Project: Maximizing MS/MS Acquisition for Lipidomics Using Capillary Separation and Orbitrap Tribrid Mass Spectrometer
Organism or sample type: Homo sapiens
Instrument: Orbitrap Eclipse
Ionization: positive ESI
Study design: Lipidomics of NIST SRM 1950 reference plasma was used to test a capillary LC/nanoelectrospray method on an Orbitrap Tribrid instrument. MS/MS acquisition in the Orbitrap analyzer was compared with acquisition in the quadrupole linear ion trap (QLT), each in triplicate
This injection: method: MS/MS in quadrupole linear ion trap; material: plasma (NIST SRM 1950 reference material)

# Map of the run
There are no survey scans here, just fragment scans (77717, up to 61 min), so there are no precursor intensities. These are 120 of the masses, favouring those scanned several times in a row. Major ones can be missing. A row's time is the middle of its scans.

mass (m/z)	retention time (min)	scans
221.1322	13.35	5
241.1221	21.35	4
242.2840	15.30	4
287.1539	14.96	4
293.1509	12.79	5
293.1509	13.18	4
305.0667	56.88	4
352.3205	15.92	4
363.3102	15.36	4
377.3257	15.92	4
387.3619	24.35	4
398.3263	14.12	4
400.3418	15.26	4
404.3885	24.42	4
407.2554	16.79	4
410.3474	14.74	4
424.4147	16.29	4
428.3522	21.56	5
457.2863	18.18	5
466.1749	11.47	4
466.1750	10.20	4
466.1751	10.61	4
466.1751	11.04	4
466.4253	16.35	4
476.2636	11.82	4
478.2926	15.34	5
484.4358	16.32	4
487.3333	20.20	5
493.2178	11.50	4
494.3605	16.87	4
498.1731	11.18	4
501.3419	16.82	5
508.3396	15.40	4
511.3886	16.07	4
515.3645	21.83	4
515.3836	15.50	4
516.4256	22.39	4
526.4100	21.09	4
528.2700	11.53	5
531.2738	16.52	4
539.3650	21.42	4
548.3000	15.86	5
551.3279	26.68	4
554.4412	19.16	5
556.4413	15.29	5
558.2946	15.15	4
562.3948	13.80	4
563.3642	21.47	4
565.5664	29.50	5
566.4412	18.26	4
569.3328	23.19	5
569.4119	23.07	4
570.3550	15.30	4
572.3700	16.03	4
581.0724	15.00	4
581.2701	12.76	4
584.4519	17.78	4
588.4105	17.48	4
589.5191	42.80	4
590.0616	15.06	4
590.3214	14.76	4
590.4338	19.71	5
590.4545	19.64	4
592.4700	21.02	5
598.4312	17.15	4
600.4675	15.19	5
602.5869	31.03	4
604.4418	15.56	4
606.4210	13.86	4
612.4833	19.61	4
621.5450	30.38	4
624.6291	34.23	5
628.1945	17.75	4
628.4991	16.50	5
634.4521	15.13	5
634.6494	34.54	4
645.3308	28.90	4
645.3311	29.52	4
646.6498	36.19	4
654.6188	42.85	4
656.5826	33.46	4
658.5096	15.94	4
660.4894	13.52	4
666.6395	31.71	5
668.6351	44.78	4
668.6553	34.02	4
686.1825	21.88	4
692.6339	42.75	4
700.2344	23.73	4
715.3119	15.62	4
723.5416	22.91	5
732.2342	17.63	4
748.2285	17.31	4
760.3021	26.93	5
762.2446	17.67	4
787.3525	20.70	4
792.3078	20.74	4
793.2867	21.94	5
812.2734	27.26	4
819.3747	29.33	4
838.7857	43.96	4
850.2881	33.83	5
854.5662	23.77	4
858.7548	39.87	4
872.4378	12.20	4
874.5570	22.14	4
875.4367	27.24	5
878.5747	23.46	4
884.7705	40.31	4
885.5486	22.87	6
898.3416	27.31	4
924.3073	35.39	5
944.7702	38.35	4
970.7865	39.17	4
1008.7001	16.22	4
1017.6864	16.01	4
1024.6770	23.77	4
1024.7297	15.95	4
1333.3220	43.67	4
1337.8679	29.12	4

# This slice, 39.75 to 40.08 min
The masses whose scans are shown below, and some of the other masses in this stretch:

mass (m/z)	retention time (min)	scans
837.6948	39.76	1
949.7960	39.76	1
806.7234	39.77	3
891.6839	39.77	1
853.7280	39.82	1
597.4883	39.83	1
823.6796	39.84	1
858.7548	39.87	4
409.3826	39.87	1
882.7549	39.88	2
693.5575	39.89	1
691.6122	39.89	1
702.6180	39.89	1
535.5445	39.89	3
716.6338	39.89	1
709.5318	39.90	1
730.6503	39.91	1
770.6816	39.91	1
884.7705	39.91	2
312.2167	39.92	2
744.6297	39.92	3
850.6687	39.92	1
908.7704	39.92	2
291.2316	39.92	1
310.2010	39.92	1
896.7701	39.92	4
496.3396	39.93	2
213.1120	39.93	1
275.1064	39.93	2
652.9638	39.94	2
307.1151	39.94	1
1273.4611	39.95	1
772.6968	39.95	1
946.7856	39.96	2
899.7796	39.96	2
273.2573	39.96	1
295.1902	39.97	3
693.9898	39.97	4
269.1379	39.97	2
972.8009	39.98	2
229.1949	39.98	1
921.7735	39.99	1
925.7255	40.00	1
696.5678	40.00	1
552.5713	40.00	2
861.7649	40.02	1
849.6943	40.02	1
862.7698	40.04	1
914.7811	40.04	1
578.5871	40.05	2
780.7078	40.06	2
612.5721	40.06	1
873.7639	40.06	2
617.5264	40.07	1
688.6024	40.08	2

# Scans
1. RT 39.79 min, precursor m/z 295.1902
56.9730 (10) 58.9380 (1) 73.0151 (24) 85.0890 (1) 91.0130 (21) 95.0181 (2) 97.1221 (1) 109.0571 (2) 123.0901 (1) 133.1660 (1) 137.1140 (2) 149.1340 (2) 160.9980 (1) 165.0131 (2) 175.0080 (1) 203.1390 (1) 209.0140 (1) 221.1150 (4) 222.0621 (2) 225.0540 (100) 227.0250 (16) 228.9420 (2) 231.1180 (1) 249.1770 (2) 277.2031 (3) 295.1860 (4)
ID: Ion formula probably C17H27O4+. Another ion of the same compound would help confirm this. Much of the strong signal is not assigned to this ion.

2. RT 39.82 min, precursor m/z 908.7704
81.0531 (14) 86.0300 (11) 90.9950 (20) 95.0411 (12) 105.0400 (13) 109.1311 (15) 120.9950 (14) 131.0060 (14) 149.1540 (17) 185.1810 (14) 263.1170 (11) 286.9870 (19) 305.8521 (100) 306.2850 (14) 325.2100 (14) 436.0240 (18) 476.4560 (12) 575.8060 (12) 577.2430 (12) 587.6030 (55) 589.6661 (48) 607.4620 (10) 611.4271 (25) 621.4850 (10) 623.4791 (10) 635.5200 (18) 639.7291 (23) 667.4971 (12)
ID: Ion formula probably C58H102NO6+. Much of the strong signal is not assigned to this ion.

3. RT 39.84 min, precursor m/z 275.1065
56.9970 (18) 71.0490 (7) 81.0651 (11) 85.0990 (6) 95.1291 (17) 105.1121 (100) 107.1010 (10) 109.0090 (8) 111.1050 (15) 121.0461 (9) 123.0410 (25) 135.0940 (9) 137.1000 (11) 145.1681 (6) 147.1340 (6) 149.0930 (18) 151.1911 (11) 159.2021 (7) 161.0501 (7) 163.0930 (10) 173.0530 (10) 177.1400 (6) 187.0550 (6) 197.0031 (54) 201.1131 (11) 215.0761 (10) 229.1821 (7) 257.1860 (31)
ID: Unknown.

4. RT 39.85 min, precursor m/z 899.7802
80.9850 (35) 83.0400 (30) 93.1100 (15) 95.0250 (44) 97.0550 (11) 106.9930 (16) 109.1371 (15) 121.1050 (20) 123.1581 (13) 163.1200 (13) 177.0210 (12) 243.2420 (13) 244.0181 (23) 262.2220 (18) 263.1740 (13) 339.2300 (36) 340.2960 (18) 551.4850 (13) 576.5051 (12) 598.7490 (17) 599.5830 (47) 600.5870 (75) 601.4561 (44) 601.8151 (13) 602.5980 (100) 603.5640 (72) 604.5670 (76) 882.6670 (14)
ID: Ion formula probably C56H103N2O6+. Another ion of the same compound would help confirm this. (p = 0.88).
Assigned peaks: 243.2420 C14H31N2O+; 263.1740 C15H23N2O2+; 339.2300 C23H31O2+; 601.4561 C36H61N2O5+; 603.5640 C35H75N2O5+; 604.5670 C42H72N2+•

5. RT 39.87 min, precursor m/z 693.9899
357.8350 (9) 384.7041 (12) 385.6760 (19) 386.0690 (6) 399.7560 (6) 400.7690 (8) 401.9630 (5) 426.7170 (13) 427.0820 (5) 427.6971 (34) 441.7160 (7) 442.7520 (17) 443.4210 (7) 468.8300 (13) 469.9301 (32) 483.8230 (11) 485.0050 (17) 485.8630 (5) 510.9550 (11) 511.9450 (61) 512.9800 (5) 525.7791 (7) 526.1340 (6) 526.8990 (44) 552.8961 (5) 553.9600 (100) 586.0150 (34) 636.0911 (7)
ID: Reads as inorganic or metal-containing ion. (p = 0.65)

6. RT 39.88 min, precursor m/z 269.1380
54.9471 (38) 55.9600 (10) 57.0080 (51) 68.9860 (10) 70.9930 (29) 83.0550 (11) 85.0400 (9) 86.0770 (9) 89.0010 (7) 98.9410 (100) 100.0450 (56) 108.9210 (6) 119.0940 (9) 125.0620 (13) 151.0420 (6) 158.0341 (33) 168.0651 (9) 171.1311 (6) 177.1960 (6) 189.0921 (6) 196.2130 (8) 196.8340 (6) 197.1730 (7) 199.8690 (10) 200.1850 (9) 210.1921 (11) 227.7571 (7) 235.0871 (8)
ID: Unknown.

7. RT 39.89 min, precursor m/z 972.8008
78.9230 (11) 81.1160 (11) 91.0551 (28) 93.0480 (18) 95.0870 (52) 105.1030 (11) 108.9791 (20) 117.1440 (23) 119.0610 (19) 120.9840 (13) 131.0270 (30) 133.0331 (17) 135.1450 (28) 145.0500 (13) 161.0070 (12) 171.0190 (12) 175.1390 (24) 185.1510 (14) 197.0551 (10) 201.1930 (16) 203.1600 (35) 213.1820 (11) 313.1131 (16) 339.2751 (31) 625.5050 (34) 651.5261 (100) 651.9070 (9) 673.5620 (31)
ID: Ion formula probably C63H106NO6+. Much of the strong signal is not assigned to this ion.

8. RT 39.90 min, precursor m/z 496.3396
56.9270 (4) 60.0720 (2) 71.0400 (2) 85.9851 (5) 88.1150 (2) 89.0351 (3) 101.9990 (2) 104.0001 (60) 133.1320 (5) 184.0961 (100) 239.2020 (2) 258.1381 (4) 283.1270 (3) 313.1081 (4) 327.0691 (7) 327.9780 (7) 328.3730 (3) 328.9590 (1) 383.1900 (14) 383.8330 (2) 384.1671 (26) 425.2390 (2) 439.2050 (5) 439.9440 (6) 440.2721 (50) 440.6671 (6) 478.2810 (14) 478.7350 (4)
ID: Ion formula C24H51NO7P+; adduct and structure open. This scan alone may not settle the call.

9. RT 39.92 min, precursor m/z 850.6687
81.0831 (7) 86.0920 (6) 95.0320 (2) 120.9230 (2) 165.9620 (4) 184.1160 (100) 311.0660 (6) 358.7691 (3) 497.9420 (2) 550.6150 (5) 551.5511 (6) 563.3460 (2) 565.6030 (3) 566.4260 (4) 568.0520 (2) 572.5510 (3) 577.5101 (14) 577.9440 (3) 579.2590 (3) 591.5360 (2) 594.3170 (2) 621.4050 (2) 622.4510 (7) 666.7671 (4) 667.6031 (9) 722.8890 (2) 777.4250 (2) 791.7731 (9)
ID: Ion formula probably C50H93NO7P+.

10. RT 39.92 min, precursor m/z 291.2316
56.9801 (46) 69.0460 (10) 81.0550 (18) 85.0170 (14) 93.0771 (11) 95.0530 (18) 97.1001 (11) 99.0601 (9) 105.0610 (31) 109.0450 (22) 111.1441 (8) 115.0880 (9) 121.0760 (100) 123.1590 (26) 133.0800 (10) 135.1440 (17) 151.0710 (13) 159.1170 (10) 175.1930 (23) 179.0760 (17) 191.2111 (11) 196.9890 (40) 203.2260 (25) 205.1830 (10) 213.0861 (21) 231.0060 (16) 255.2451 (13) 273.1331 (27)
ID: No confident match or formula.

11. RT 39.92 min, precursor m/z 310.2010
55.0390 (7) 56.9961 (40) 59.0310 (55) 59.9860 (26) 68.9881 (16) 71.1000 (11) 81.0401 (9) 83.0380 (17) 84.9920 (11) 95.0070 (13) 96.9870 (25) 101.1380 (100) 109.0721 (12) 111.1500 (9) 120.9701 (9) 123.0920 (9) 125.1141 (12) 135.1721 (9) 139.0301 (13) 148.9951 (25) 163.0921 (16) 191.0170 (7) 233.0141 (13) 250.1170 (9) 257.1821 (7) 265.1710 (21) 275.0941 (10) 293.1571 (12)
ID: Ion formula probably C17H28NO4+. This scan alone may not settle the call. Much of the strong signal is not assigned to this ion.

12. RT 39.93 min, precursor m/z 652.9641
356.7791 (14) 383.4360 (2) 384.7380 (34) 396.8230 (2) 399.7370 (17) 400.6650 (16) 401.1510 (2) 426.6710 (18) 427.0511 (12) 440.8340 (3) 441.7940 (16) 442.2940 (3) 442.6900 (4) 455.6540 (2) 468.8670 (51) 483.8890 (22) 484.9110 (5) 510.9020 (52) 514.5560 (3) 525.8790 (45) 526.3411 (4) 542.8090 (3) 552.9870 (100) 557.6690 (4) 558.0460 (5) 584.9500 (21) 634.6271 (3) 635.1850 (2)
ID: Reads as inorganic or metal-containing ion. (p = 0.65)

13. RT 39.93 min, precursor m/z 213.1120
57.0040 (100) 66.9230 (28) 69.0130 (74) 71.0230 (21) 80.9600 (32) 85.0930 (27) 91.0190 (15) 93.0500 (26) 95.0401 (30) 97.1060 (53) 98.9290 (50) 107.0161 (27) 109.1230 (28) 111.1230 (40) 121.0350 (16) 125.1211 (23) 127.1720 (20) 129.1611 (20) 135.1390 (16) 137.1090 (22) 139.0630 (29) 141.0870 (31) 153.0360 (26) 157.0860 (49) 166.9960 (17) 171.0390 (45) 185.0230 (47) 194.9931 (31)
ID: No annotation.

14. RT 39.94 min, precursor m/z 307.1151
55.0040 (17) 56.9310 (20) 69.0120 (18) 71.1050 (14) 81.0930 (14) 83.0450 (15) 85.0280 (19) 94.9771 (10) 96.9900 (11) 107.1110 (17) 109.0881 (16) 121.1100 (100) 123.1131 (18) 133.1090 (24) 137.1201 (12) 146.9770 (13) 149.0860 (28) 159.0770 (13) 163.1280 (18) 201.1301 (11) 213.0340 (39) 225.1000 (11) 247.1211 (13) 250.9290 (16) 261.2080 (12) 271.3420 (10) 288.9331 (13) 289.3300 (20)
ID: Ion formula probably C14H20NaO6+. Another ion of the same compound would help confirm this. Much of the strong signal is not assigned to this ion.

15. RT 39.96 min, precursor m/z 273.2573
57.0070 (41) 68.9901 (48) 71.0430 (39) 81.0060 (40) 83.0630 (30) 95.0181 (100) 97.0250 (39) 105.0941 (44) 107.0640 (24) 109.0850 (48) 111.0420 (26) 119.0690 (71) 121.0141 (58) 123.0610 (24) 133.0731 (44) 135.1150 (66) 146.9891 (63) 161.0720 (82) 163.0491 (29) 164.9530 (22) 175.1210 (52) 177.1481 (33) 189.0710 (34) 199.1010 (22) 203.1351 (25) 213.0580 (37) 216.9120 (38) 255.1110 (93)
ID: No confident match or formula.

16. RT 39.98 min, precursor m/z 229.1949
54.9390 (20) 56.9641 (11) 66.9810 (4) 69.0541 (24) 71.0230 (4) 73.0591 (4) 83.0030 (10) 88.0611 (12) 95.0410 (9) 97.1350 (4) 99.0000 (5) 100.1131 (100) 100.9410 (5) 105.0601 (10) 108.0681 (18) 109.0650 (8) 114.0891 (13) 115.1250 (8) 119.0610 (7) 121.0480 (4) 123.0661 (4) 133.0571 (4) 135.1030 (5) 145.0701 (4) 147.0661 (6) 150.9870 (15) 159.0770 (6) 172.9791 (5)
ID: Unassigned.

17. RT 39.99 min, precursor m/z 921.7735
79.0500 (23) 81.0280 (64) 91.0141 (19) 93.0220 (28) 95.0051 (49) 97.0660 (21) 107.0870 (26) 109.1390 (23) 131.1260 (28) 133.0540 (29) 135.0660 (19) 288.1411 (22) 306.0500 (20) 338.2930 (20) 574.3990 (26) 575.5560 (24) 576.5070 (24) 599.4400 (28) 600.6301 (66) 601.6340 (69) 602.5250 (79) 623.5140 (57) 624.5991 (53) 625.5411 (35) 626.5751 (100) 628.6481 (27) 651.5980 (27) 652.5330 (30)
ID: Ion formula C59H102NO6+; adduct and structure open. The selected precursor is its M+1 isotope peak.

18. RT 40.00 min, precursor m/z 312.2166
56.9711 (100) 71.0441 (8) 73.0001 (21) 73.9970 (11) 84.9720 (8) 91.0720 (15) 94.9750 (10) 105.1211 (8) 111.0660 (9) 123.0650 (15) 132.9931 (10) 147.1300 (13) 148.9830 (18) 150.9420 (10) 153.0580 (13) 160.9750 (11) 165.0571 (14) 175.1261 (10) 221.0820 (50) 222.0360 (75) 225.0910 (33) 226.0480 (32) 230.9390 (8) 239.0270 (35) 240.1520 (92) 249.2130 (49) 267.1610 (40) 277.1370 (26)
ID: Ion formula probably C17H30NO4+. This scan alone may not settle the call. Much of the strong signal is not assigned to this ion.

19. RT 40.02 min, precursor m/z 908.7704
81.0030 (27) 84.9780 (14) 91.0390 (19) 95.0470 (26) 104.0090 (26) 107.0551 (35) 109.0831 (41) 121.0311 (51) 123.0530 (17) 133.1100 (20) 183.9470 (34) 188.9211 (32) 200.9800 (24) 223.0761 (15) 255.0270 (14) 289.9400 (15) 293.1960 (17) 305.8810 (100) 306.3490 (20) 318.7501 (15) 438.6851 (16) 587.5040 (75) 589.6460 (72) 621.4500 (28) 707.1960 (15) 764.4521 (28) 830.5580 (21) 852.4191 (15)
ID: Ion formula C58H102NO6+; adduct and structure open. Much of the strong signal is not assigned to this ion.

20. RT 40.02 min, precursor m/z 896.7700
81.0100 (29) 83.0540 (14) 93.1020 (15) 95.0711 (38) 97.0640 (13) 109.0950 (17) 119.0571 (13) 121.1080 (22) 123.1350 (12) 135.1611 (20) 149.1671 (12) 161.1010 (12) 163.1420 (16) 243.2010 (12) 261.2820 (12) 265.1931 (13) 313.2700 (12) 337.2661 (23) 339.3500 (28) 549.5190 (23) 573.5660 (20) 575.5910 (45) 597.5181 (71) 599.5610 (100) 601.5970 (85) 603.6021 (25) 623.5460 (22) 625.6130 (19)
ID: Ion formula probably C57H102NO6+.

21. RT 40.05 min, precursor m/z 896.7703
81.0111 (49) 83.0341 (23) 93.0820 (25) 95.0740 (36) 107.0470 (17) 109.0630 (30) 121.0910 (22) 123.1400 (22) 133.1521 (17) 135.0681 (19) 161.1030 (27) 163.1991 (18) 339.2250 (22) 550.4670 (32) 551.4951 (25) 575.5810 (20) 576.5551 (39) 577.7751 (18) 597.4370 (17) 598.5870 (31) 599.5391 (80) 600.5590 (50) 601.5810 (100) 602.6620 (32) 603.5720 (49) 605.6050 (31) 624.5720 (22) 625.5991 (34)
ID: Ion formula probably C57H102NO6+.

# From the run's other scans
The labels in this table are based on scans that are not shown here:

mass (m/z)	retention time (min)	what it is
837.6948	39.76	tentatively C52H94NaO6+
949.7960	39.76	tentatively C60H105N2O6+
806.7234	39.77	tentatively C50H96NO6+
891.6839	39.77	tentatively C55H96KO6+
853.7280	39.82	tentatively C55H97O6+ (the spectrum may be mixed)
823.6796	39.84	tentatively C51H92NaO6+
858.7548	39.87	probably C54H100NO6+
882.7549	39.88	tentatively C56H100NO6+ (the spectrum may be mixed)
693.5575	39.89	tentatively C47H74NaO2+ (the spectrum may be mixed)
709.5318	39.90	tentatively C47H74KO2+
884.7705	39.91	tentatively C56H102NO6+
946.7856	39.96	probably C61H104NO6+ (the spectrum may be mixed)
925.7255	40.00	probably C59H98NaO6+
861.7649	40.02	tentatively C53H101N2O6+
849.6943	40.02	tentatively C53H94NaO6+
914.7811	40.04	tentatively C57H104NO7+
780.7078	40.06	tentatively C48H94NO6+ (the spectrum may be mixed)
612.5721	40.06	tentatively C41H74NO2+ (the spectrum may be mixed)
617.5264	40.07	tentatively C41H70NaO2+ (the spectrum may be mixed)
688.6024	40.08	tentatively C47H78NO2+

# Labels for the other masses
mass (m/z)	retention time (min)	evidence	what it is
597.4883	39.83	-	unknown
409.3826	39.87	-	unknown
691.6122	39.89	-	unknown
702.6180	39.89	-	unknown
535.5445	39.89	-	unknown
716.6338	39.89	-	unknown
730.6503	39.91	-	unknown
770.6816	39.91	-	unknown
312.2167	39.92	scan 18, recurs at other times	tentatively C17H30NO4+ (the spectrum may be mixed) (perhaps background, or a peak's tail)
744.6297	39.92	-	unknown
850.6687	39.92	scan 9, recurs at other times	tentatively C50H93NO7P+ (perhaps background, or a peak's tail)
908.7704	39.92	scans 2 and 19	tentatively C58H102NO6+ (the spectrum may be mixed)
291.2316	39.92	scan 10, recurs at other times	unknown (perhaps background, or a peak's tail)
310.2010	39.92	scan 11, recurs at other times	tentatively C17H28NO4+ (the spectrum may be mixed) (perhaps background, or a peak's tail)
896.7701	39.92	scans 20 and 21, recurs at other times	tentatively C57H102NO6+ (perhaps background, or a peak's tail)
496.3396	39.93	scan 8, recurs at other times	probably C24H51NO7P+ (perhaps background, or a peak's tail)
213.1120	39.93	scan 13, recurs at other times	unknown (perhaps background, or a peak's tail)
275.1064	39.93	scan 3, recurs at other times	unknown (perhaps background, or a peak's tail)
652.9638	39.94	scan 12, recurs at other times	probably an inorganic or metal-containing ion (perhaps background, or a peak's tail)
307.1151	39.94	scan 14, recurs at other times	tentatively C14H20NaO6+ (the spectrum may be mixed) (perhaps background, or a peak's tail)
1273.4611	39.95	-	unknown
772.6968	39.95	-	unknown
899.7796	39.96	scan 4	tentatively C56H103N2O6+
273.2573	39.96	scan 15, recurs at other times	unknown (perhaps background, or a peak's tail)
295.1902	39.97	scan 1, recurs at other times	tentatively C17H27O4+ (the spectrum may be mixed) (perhaps background, or a peak's tail)
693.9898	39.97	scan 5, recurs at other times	probably an inorganic or metal-containing ion (perhaps background, or a peak's tail)
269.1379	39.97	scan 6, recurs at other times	unknown (perhaps background, or a peak's tail)
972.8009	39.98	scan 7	tentatively C63H106NO6+ (the spectrum may be mixed)
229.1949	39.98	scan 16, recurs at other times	unknown (perhaps background, or a peak's tail)
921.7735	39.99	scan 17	perhaps an isotope peak of C59H102NO6+
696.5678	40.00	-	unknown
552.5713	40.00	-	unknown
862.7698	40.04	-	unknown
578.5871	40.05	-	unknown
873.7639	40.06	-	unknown